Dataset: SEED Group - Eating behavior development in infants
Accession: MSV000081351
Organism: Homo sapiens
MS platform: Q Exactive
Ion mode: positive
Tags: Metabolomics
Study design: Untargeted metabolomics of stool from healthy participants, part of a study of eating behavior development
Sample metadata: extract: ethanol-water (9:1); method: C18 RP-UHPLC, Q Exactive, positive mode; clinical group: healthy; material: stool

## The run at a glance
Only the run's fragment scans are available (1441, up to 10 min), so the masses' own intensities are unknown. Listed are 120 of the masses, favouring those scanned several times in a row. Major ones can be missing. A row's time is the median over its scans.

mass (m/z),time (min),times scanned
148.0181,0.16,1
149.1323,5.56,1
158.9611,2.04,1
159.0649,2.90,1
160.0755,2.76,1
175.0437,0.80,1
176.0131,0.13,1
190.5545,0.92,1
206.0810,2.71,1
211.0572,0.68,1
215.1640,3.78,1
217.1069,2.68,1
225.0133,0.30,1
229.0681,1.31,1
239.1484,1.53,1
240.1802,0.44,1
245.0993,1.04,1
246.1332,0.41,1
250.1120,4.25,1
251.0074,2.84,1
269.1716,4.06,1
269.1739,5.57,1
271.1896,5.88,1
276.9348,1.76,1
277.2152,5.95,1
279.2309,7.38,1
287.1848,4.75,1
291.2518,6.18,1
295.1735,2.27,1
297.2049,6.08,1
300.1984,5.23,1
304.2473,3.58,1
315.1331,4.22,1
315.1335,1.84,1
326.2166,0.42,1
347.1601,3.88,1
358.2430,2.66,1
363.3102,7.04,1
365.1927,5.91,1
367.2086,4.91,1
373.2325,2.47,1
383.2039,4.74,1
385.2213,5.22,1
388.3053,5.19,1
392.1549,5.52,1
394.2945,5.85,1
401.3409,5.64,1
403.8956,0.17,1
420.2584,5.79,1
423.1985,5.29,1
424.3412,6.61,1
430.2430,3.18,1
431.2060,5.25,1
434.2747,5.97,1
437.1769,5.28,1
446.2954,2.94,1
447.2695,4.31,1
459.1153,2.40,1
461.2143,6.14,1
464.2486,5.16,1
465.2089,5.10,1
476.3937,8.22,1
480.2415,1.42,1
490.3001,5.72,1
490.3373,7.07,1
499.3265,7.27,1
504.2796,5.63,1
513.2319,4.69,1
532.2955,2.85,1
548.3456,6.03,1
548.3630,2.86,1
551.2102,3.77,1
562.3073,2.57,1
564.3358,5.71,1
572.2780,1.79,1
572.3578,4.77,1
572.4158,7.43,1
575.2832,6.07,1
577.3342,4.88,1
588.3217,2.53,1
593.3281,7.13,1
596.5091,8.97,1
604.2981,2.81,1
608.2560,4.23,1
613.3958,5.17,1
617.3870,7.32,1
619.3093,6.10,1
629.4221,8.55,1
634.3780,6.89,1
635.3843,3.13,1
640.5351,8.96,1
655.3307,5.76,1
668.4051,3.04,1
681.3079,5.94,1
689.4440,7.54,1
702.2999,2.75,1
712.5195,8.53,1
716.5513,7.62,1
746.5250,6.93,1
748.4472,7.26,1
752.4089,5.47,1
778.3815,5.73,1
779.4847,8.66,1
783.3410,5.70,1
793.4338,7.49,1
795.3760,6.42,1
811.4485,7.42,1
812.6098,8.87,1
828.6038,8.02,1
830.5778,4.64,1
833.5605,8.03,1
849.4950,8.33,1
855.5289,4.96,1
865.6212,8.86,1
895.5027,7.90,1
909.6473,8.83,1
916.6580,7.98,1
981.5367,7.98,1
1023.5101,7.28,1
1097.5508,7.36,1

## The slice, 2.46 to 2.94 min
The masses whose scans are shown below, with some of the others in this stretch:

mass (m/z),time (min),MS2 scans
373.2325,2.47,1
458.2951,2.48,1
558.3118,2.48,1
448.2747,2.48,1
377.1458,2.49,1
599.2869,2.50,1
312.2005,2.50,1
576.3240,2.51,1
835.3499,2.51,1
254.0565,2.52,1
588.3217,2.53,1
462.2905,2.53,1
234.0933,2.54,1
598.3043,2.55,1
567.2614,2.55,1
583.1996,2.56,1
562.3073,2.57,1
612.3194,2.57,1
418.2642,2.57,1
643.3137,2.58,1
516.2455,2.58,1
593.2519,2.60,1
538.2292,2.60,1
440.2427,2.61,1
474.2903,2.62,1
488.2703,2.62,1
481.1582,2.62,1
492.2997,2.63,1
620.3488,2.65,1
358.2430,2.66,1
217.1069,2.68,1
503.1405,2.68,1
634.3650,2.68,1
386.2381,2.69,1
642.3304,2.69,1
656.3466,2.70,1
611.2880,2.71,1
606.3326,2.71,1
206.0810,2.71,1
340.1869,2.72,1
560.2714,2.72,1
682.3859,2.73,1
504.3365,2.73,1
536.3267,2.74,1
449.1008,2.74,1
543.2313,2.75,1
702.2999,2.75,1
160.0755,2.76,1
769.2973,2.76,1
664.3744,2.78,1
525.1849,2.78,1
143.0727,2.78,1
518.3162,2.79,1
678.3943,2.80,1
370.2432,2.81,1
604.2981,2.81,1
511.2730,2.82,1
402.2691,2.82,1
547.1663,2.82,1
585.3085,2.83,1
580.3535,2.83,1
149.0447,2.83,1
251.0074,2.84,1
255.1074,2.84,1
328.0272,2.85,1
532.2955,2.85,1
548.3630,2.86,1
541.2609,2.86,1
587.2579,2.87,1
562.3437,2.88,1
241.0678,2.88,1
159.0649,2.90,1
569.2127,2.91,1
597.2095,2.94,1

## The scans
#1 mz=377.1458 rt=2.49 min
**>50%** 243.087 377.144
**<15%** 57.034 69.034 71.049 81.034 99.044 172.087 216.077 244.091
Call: Putatively Riboflavin (C17H20N4O6, [M+H]+): Cc1cc2nc3c(O)nc(=O)nc-3n(CC(O)C(O)C(O)CO)c2cc1C Regioisomers cannot be ruled out by MS2. (Organoheterocyclic compounds / Pteridines and derivatives).
Fragment ions:
- m/z 377.144 C17H21N4O6+ precursor
- m/z 243.087 C12H11N4O2+ from *n1c2nc(=O)nc(O)c-2nc2cc(C)c(C)cc21
- m/z 216.077 C11H10N3O2+
- m/z 172.087 C10H10N3+
- m/z 99.044 C5H7O2+
- m/z 81.034 C5H5O+
- m/z 71.049 C4H7O+
- m/z 69.034 C4H5O+
- m/z 57.034 C3H5O+

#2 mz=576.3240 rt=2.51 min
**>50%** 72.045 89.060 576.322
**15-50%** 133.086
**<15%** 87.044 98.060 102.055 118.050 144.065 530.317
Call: Ion formula probably C24H50NO14+. This ion alone may not settle the call. (p = 0.64).
Fragment ions:
- m/z 576.322 C24H50NO14+ precursor
- m/z 530.317 C23H48NO12+ loss of CH2O2
- m/z 144.065 C6H10NO3+
- m/z 118.050 C4H8NO3+
- m/z 102.055 C4H8NO2+
- m/z 98.060 C5H8NO+
- m/z 89.060 C4H9O2+
- m/z 87.044 C4H7O2+
- m/z 72.045 C3H6NO+

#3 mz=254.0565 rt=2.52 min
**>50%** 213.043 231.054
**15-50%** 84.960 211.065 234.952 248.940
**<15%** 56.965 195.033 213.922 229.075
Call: Formula: undetermined. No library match.

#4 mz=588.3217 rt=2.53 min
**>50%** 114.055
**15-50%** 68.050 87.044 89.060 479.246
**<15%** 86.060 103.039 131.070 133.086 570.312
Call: Fragments with one fitting formula: 114.055 C5H8NO2+, 89.060 C4H9O2+, 87.044 C4H7O2+, 68.050 C4H6N+. Commonly read as 89.060 (polyethylene glycol unit), though other structures fit. Formula: undetermined. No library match.

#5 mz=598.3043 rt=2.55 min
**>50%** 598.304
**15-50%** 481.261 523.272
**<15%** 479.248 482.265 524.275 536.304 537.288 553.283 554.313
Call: Mass differences fit CH3NO to 553.283, C2H5NO2 to 523.272. Candidate ion formulas, none certain: C30H50NO7P2+, score 0.27. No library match.

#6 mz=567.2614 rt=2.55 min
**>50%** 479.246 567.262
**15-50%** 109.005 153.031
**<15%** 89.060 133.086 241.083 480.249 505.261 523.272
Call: Fragments with one fitting formula: 89.060 C4H9O2+. Candidate ion formulas, none certain: C29H45O7P2+, score 0.24. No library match.

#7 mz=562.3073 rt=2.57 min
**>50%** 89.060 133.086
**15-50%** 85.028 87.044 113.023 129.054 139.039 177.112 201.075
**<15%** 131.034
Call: Fragments with one fitting formula: 139.039 C7H7O3+, 131.034 C5H7O4+, 129.054 C6H9O3+, 113.023 C5H5O3+, 89.060 C4H9O2+, 87.044 C4H7O2+, 85.028 C4H5O2+. Commonly read as 89.060 (polyethylene glycol unit), though other structures fit. Formula: undetermined. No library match.

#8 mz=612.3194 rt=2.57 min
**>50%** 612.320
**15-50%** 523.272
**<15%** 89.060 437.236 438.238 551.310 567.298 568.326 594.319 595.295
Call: Mass differences fit CH3NO to 567.298. Fragments with one fitting formula: 89.060 C4H9O2+. Commonly read as 89.060 (polyethylene glycol unit), though other structures fit. Formula: undetermined. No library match.

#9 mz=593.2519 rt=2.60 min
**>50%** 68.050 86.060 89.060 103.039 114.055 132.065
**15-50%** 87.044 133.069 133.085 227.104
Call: Fragments with one fitting formula: 132.065 C5H10NO3+, 114.055 C5H8NO2+, 103.039 C4H7O3+, 89.060 C4H9O2+, 87.044 C4H7O2+, 86.060 C4H8NO+, 68.050 C4H6N+. Commonly read as 89.060 (polyethylene glycol unit), though other structures fit. Candidate ion formulas, none certain: C23H42N2NaO14+, score 0.10. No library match.

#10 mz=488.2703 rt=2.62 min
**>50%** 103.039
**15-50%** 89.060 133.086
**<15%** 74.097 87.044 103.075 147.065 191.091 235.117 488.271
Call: Ion C20H42NO12+, likely [M+NH4]+ of C20H38O12; structure open. (p = 0.92). Class: Carboxylic acids and derivatives.
Candidates for C20H38O12 [M+NH4]+, with the chance of each:
- COC(=O)CCOCCOCCOCCOCCOCCOCCOCCOCC(=O)O 0.24
- CC(=O)OCCOCCOCCOCCOCCOCCOCCOCCOCC(=O)O 0.17
- O=CCOCCOCCOCCOCCOCCOCCOCCOCCOCC(=O)O (in silico) 0.03
- none of these 0.56
Fragment ions:
- m/z 488.271 C20H42NO12+ precursor
- m/z 235.117 C10H19O6+
- m/z 191.091 C8H15O5+
- m/z 147.065 C6H11O4+
- m/z 103.075 C5H11O2+
- m/z 103.039 C4H7O3+
- m/z 89.060 C4H9O2+
- m/z 87.044 C4H7O2+

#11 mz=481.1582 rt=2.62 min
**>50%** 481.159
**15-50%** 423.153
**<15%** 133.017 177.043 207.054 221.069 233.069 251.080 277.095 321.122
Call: Reads as metal adduct ion. (p = 0.63)

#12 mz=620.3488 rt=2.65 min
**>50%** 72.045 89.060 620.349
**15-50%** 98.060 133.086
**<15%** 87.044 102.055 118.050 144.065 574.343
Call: Ion formula probably C26H54NO15+. This ion alone may not settle the call. (p = 0.51).
Fragment ions:
- m/z 620.349 C26H54NO15+ precursor
- m/z 574.343 C25H52NO13+ loss of CH2O2
- m/z 144.065 C6H10NO3+
- m/z 118.050 C4H8NO3+
- m/z 102.055 C4H8NO2+
- m/z 98.060 C5H8NO+
- m/z 89.060 C4H9O2+
- m/z 87.044 C4H7O2+
- m/z 72.045 C3H6NO+

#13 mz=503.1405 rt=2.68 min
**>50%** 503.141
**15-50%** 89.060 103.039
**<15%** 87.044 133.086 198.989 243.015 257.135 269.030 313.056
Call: Fragments with one fitting formula: 103.039 C4H7O3+, 89.060 C4H9O2+, 87.044 C4H7O2+. Commonly read as 89.060 (polyethylene glycol unit), though other structures fit. Formula: undetermined. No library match.

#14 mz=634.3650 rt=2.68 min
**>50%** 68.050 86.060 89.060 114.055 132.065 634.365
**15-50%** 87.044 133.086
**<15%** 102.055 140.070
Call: Candidate ion formulas, none certain: C27H56NO15+, score 0.59. If C27H56NO15+: fragment formulas: 140.070 C7H10NO2+, 132.065 C5H10NO3+, 114.055 C5H8NO2+, 102.055 C4H8NO2+, 89.060 C4H9O2+, 87.044 C4H7O2+, 86.060 C4H8NO+, 68.050 C4H6N+. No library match.

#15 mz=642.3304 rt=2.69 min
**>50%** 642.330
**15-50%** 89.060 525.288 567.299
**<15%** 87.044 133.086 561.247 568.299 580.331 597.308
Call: Mass differences fit C2H5NO2 to 567.299. Fragments with one fitting formula: 89.060 C4H9O2+, 87.044 C4H7O2+. Commonly read as 89.060 (polyethylene glycol unit), though other structures fit. Formula: undetermined. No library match.

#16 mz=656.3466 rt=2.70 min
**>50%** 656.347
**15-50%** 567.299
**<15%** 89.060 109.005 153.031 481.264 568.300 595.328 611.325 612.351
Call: Mass differences fit CH3NO to 611.325. Candidate ion formulas, none certain: C33H56NO8P2+, score 0.69. If C33H56NO8P2+: fragments: 611.325 C32H53O7P2+, 595.328 C32H53O6P2+, 567.299 C30H49O6P2+, 481.264 C26H43O4P2+, 153.031 C4H10O4P+, 109.005 C2H6O3P+. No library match.

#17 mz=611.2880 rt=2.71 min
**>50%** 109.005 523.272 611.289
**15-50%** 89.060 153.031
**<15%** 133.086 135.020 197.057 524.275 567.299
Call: Fragments with one fitting formula: 89.060 C4H9O2+. Commonly read as 89.060 (polyethylene glycol unit), though other structures fit. Formula: undetermined. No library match.

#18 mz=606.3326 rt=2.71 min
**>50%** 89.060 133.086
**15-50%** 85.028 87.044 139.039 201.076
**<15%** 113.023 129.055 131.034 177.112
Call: Ion formula probably C25H52NO15+. (p = 0.69).
Fragment ions:
- m/z 201.076 C9H13O5+
- m/z 177.112 C8H17O4+
- m/z 139.039 C7H7O3+
- m/z 131.034 C5H7O4+
- m/z 129.055 C6H9O3+
- m/z 113.023 C5H5O3+
- m/z 89.060 C4H9O2+
- m/z 87.044 C4H7O2+
- m/z 85.028 C4H5O2+

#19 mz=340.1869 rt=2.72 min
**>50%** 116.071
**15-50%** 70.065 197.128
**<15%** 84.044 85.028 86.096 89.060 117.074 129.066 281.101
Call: Tentatively CCC(C)C(NC(=O)C1CCC(=O)N1)C(=O)N1CCCC1C(=O)O or a related isomer (C16H25N3O5, [M+H]+). (p = 0.60).
Fragment ions:
- m/z 197.128 C10H17N2O2+
- m/z 129.066 C5H9N2O2+
- m/z 116.071 C5H10NO2+
- m/z 86.096 C5H12N+
- m/z 85.028 C4H5O2+
- m/z 84.044 C4H6NO+
- m/z 70.065 C4H8N+

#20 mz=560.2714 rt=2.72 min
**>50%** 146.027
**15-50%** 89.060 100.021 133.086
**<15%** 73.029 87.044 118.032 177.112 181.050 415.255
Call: Fragments with one fitting formula: 89.060 C4H9O2+, 87.044 C4H7O2+. Commonly read as 89.060 (polyethylene glycol unit), though other structures fit. Formula: undetermined. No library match.

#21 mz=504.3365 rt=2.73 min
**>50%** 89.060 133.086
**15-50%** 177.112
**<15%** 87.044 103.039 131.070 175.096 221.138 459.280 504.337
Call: [M+NH4]+ of C22H46O11; best candidate, uncertain: CCOCCOCCOCCOCCOCCOCCOCCOCCOCCOCCO. (p = 0.64). Class: Organooxygen compounds.
Candidates for C22H46O11 [M+NH4]+, with the chance of each:
- CCOCCOCCOCCOCCOCCOCCOCCOCCOCCOCCO 0.64
- OCCOCCOCCOCCOCCCCOCCOCCOCCOCCOCCO 0.03
- none of these 0.33
Fragment ions:
- m/z 504.337 C22H50NO11+ precursor
- m/z 459.280 C20H43O11+ loss of C2H7N
- m/z 177.112 C8H17O4+
- m/z 89.060 C4H9O2+
- m/z 87.044 C4H7O2+

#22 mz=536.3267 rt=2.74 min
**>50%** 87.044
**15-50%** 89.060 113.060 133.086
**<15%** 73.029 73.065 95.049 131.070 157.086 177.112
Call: Ion C22H50NO13+, likely [M+NH4]+ of C22H46O13; structure open. (p = 0.84). Class: Organooxygen compounds.
Fragment ions:
- m/z 177.112 C8H17O4+
- m/z 157.086 C8H13O3+
- m/z 131.070 C6H11O3+
- m/z 113.060 C6H9O2+
- m/z 95.049 C6H7O+
- m/z 89.060 C4H9O2+
- m/z 87.044 C4H7O2+
- m/z 73.029 C3H5O2+

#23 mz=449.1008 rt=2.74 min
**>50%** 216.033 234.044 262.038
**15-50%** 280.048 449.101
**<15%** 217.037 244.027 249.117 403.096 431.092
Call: Candidate ion formulas, none certain: C20H21N2O8S+, score 0.83. The first would be C20H20N2O8S as [M+H]+. If C20H21N2O8S+: assigned product ions: 403.096 C19H19N2O6S+, 280.048 C9H14NO7S+, 262.038 C9H12NO6S+, 244.027 C9H10NO5S+, 234.044 C8H12NO5S+, 216.033 C8H10NO4S+. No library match.

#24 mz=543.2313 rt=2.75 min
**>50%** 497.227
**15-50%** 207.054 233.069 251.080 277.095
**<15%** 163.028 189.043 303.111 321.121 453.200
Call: Ion formula probably C26H36N2NaO9+. This ion alone may not settle the call. (p = 0.69).
Fragment ions:
- m/z 497.227 C25H34N2NaO7+ loss of CH2O2
- m/z 321.121 C17H18N2NaO3+
- m/z 303.111 C17H16N2NaO2+
- m/z 277.095 C15H14N2NaO2+
- m/z 251.080 C13H12N2NaO2+

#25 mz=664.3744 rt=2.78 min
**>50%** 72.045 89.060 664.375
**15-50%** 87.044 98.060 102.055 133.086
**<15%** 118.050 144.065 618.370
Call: Ion formula probably C28H58NO16+. This ion alone may not settle the call. (p = 0.89).
Fragment ions:
- m/z 664.375 C28H58NO16+ precursor
- m/z 618.370 C27H56NO14+ loss of CH2O2
- m/z 144.065 C6H10NO3+
- m/z 118.050 C4H8NO3+
- m/z 102.055 C4H8NO2+
- m/z 98.060 C5H8NO+
- m/z 89.060 C4H9O2+
- m/z 87.044 C4H7O2+
- m/z 72.045 C3H6NO+

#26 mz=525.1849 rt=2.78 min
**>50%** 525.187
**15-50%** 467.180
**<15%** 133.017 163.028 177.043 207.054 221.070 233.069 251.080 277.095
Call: Candidate ion formulas, none certain: C23H35NaO10P+, score 0.10. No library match.

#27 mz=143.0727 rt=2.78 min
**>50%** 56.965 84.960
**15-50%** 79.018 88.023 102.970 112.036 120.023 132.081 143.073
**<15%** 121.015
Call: Formula: undetermined. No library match.

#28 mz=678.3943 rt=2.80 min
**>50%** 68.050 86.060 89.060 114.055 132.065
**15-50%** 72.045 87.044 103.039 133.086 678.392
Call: Fragments with one fitting formula: 132.065 C5H10NO3+, 114.055 C5H8NO2+, 103.039 C4H7O3+, 89.060 C4H9O2+, 87.044 C4H7O2+, 86.060 C4H8NO+, 72.045 C3H6NO+, 68.050 C4H6N+. Commonly read as 89.060 (polyethylene glycol unit), though other structures fit. Formula: undetermined. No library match.

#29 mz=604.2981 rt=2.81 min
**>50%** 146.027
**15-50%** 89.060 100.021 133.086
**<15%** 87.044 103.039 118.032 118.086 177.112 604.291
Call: Fragments with one fitting formula: 103.039 C4H7O3+, 89.060 C4H9O2+, 87.044 C4H7O2+. Commonly read as 89.060 (polyethylene glycol unit), though other structures fit. Formula: undetermined. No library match.

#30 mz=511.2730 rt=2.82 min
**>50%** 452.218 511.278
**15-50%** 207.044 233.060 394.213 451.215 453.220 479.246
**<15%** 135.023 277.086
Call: Ion formula probably C21H44NaO12+. This ion alone may not settle the call.

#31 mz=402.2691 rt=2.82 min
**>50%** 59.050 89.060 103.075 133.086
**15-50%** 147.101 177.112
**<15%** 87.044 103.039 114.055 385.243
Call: Likely COCCOCCOCCOCCOCCOCCOCCOCCO (C17H36O9, [M+NH4]+). (p = 0.75). Class: Organooxygen compounds.
Candidates for C17H36O9 [M+NH4]+, with the chance of each:
- COCCOCCOCCOCCOCCOCCOCCOCCO 0.75
- none of these 0.25
Fragment ions:
- m/z 385.243 C17H37O9+ loss of NH3
- m/z 177.112 C8H17O4+
- m/z 147.101 C7H15O3+ from *CCOCCOCCOC
- m/z 103.075 C5H11O2+ from *CCOCCOC
- m/z 103.039 C4H7O3+
- m/z 89.060 C4H9O2+
- m/z 87.044 C4H7O2+
- m/z 59.050 C3H7O+

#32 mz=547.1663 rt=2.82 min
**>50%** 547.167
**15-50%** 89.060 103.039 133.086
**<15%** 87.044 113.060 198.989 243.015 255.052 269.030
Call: Fragments with one fitting formula: 113.060 C6H9O2+, 103.039 C4H7O3+, 89.060 C4H9O2+, 87.044 C4H7O2+. Commonly read as 89.060 (polyethylene glycol unit), though other structures fit. Formula: undetermined. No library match.

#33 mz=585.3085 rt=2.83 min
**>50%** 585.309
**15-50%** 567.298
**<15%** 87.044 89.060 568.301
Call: Ion C24H50NaO14+, likely [M+Na]+ of C24H50O14; structure open. (p = 0.71). Class: Organooxygen compounds. This ion alone may not settle the call.
Fragment ions:
- m/z 585.309 C24H50NaO14+ precursor
- m/z 567.298 C24H48NaO13+ loss of H2O

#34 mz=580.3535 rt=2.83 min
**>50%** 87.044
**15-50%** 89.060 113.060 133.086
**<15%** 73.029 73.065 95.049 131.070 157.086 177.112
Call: Elutes with scan 33, and the two masses fit one molecule, C24H50O14, as [M+Na]+ there and [M+NH4]+ here. So this ion is probably C24H54NO14+.
Candidates for C24H50O14 [M+NH4]+, with the chance of each:
- OCCOCCOCCOCCOCCOCCOCCOCCOCCOCCOCCOCCOO 0.20
- OCCOCCOCCOCCOCCOCCOOCCOCCOCCOCCOCCOCCO 0.04
- none of these 0.76
Fragment ions:
- m/z 177.112 C8H17O4+
- m/z 157.086 C8H13O3+
- m/z 131.070 C6H11O3+
- m/z 113.060 C6H9O2+
- m/z 95.049 C6H7O+
- m/z 89.060 C4H9O2+
- m/z 87.044 C4H7O2+
- m/z 73.065 C4H9O+
- m/z 73.029 C3H5O2+

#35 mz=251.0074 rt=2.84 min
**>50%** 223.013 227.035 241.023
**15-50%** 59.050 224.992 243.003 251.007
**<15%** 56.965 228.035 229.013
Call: Mass differences fit CO to 223.013. Fragments with one fitting formula: 59.050 C3H7O+. Formula: undetermined. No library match.

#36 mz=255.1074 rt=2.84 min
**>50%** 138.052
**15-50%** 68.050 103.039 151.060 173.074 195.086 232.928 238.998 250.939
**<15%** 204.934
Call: Mass differences fit C2H4O2 to 195.086. Fragments with one fitting formula: 103.039 C4H7O3+, 68.050 C4H6N+. Formula: undetermined. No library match.

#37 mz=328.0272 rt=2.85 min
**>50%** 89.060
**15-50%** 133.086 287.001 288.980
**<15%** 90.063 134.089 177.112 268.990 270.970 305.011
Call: Fragments with one fitting formula: 89.060 C4H9O2+. Commonly read as 89.060 (polyethylene glycol unit), though other structures fit. Formula: undetermined. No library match.

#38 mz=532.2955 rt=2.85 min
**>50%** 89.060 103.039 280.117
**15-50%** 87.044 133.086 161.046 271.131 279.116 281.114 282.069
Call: Composition C22H46NO13+; not identified further. (p = 0.96). Class: Carboxylic acids and derivatives. A better scan would help confirm this.
Fragment ions:
- m/z 280.117 C14H18NO5+
- m/z 103.039 C4H7O3+
- m/z 89.060 C4H9O2+
- m/z 87.044 C4H7O2+

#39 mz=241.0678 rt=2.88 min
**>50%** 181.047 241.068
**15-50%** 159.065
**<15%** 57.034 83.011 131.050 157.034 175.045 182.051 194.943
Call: Likely triacetin, CC(=O)OCC(COC(C)=O)OC(C)=O (C9H14O6, [M+Na]+). (p = 0.90). Class: Glycerolipids.
Candidates for C9H14O6 [M+Na]+, with the chance of each:
- triacetin, CC(=O)OCC(COC(C)=O)OC(C)=O 0.90
- none of these 0.10
Fragment ions:
- m/z 241.068 C9H14NaO6+ precursor
- m/z 181.047 C7H10NaO4+ loss of C2H4O2
- m/z 159.065 C7H11O4+ loss of C2H3NaO2

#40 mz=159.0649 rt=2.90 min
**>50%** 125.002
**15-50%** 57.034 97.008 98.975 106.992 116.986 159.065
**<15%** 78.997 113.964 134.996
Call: Ion formula probably C7H11O4+. Possibly formed in the source. Much of the strong signal is not assigned to this ion.

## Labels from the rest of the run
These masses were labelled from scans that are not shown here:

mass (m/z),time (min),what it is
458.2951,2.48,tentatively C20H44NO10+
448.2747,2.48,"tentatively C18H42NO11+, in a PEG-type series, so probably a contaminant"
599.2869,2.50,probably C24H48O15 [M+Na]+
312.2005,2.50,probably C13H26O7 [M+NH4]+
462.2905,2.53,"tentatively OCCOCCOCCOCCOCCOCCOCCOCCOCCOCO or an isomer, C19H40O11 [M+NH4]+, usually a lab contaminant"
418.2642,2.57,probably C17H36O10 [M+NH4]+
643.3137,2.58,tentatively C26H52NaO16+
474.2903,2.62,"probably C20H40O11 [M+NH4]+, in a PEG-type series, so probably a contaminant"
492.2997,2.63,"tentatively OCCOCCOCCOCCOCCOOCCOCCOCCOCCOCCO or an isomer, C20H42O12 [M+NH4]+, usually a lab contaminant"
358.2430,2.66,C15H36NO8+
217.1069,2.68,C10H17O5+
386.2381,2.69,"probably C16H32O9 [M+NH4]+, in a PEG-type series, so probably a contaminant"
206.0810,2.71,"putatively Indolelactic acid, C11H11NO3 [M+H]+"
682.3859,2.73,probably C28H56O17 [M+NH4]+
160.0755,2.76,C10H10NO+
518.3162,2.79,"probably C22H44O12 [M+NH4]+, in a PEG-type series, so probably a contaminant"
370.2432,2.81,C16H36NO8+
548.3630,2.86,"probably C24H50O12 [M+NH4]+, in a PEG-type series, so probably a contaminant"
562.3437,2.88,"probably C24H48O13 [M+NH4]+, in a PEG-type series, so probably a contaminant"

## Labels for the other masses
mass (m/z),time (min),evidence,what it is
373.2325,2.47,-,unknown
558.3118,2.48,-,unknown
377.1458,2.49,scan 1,"putatively Riboflavin, C17H20N4O6 [M+H]+"
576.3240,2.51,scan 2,"tentatively C24H50NO14+, in a PEG-type series, so probably a contaminant"
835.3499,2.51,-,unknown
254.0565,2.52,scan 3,unknown
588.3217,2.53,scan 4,unknown
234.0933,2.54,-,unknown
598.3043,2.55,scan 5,unknown
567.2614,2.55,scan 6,unknown
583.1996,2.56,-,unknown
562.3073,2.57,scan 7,unknown
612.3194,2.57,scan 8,unknown
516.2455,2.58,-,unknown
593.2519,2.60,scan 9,unknown
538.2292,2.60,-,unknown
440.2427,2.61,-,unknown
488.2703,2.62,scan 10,"probably C20H38O12 [M+NH4]+, in a PEG-type series, so probably a contaminant"
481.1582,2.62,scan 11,"probably a metal adduct ion, in a PEG-type series, so probably a contaminant"
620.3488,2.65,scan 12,"tentatively C26H54NO15+, in a PEG-type series, so probably a contaminant"
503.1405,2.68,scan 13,unknown
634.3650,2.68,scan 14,unknown
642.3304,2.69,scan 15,unknown
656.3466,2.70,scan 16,unknown
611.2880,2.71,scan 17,unknown
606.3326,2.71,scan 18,tentatively C25H52NO15+
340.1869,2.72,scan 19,"tentatively CCC(C)C(NC(=O)C1CCC(=O)N1)C(=O)N1CCCC1C(=O)O or an isomer, C16H25N3O5 [M+H]+"
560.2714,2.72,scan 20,unknown
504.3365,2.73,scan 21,"tentatively CCOCCOCCOCCOCCOCCOCCOCCOCCOCCOCCO, C22H46O11 [M+NH4]+, usually a lab contaminant"
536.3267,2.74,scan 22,"probably C22H46O13 [M+NH4]+, in a PEG-type series, so probably a contaminant"
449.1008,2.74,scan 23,unknown
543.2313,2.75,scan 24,tentatively C26H36N2NaO9+
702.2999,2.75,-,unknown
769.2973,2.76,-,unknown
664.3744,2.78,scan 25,"tentatively C28H58NO16+, in a PEG-type series, so probably a contaminant"
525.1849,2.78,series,"probably a PEG-type polymer or detergent, one of a series 44.026 Da apart in neutral mass"
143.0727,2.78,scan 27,unknown
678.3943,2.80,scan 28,unknown
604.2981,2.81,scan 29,unknown
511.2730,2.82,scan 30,tentatively C21H44NaO12+
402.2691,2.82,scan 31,"likely COCCOCCOCCOCCOCCOCCOCCOCCO, C17H36O9 [M+NH4]+, usually a lab contaminant"
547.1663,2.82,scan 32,unknown
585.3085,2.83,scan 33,probably C24H50O14 [M+Na]+
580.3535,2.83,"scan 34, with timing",probably [M+NH4]+ of the molecule that gives 585.3085 (C24H50O14)
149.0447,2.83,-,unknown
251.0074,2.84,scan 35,unknown
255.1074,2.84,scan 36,unknown
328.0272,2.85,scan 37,unknown
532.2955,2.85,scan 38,"probably C22H46NO13+, in a PEG-type series, so probably a contaminant"
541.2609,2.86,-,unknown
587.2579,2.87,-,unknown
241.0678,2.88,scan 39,"likely triacetin, C9H14O6 [M+Na]+"
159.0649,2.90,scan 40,tentatively C7H11O4+ (the spectrum may be mixed)
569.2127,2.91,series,"probably a PEG-type polymer or detergent, one of a series 44.026 Da apart in neutral mass"
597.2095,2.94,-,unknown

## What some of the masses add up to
- At 2.83 min, 2 masses probably come from one molecule, C24H50O14: 585.3085 [M+Na]+ and 580.3535 [M+NH4]+.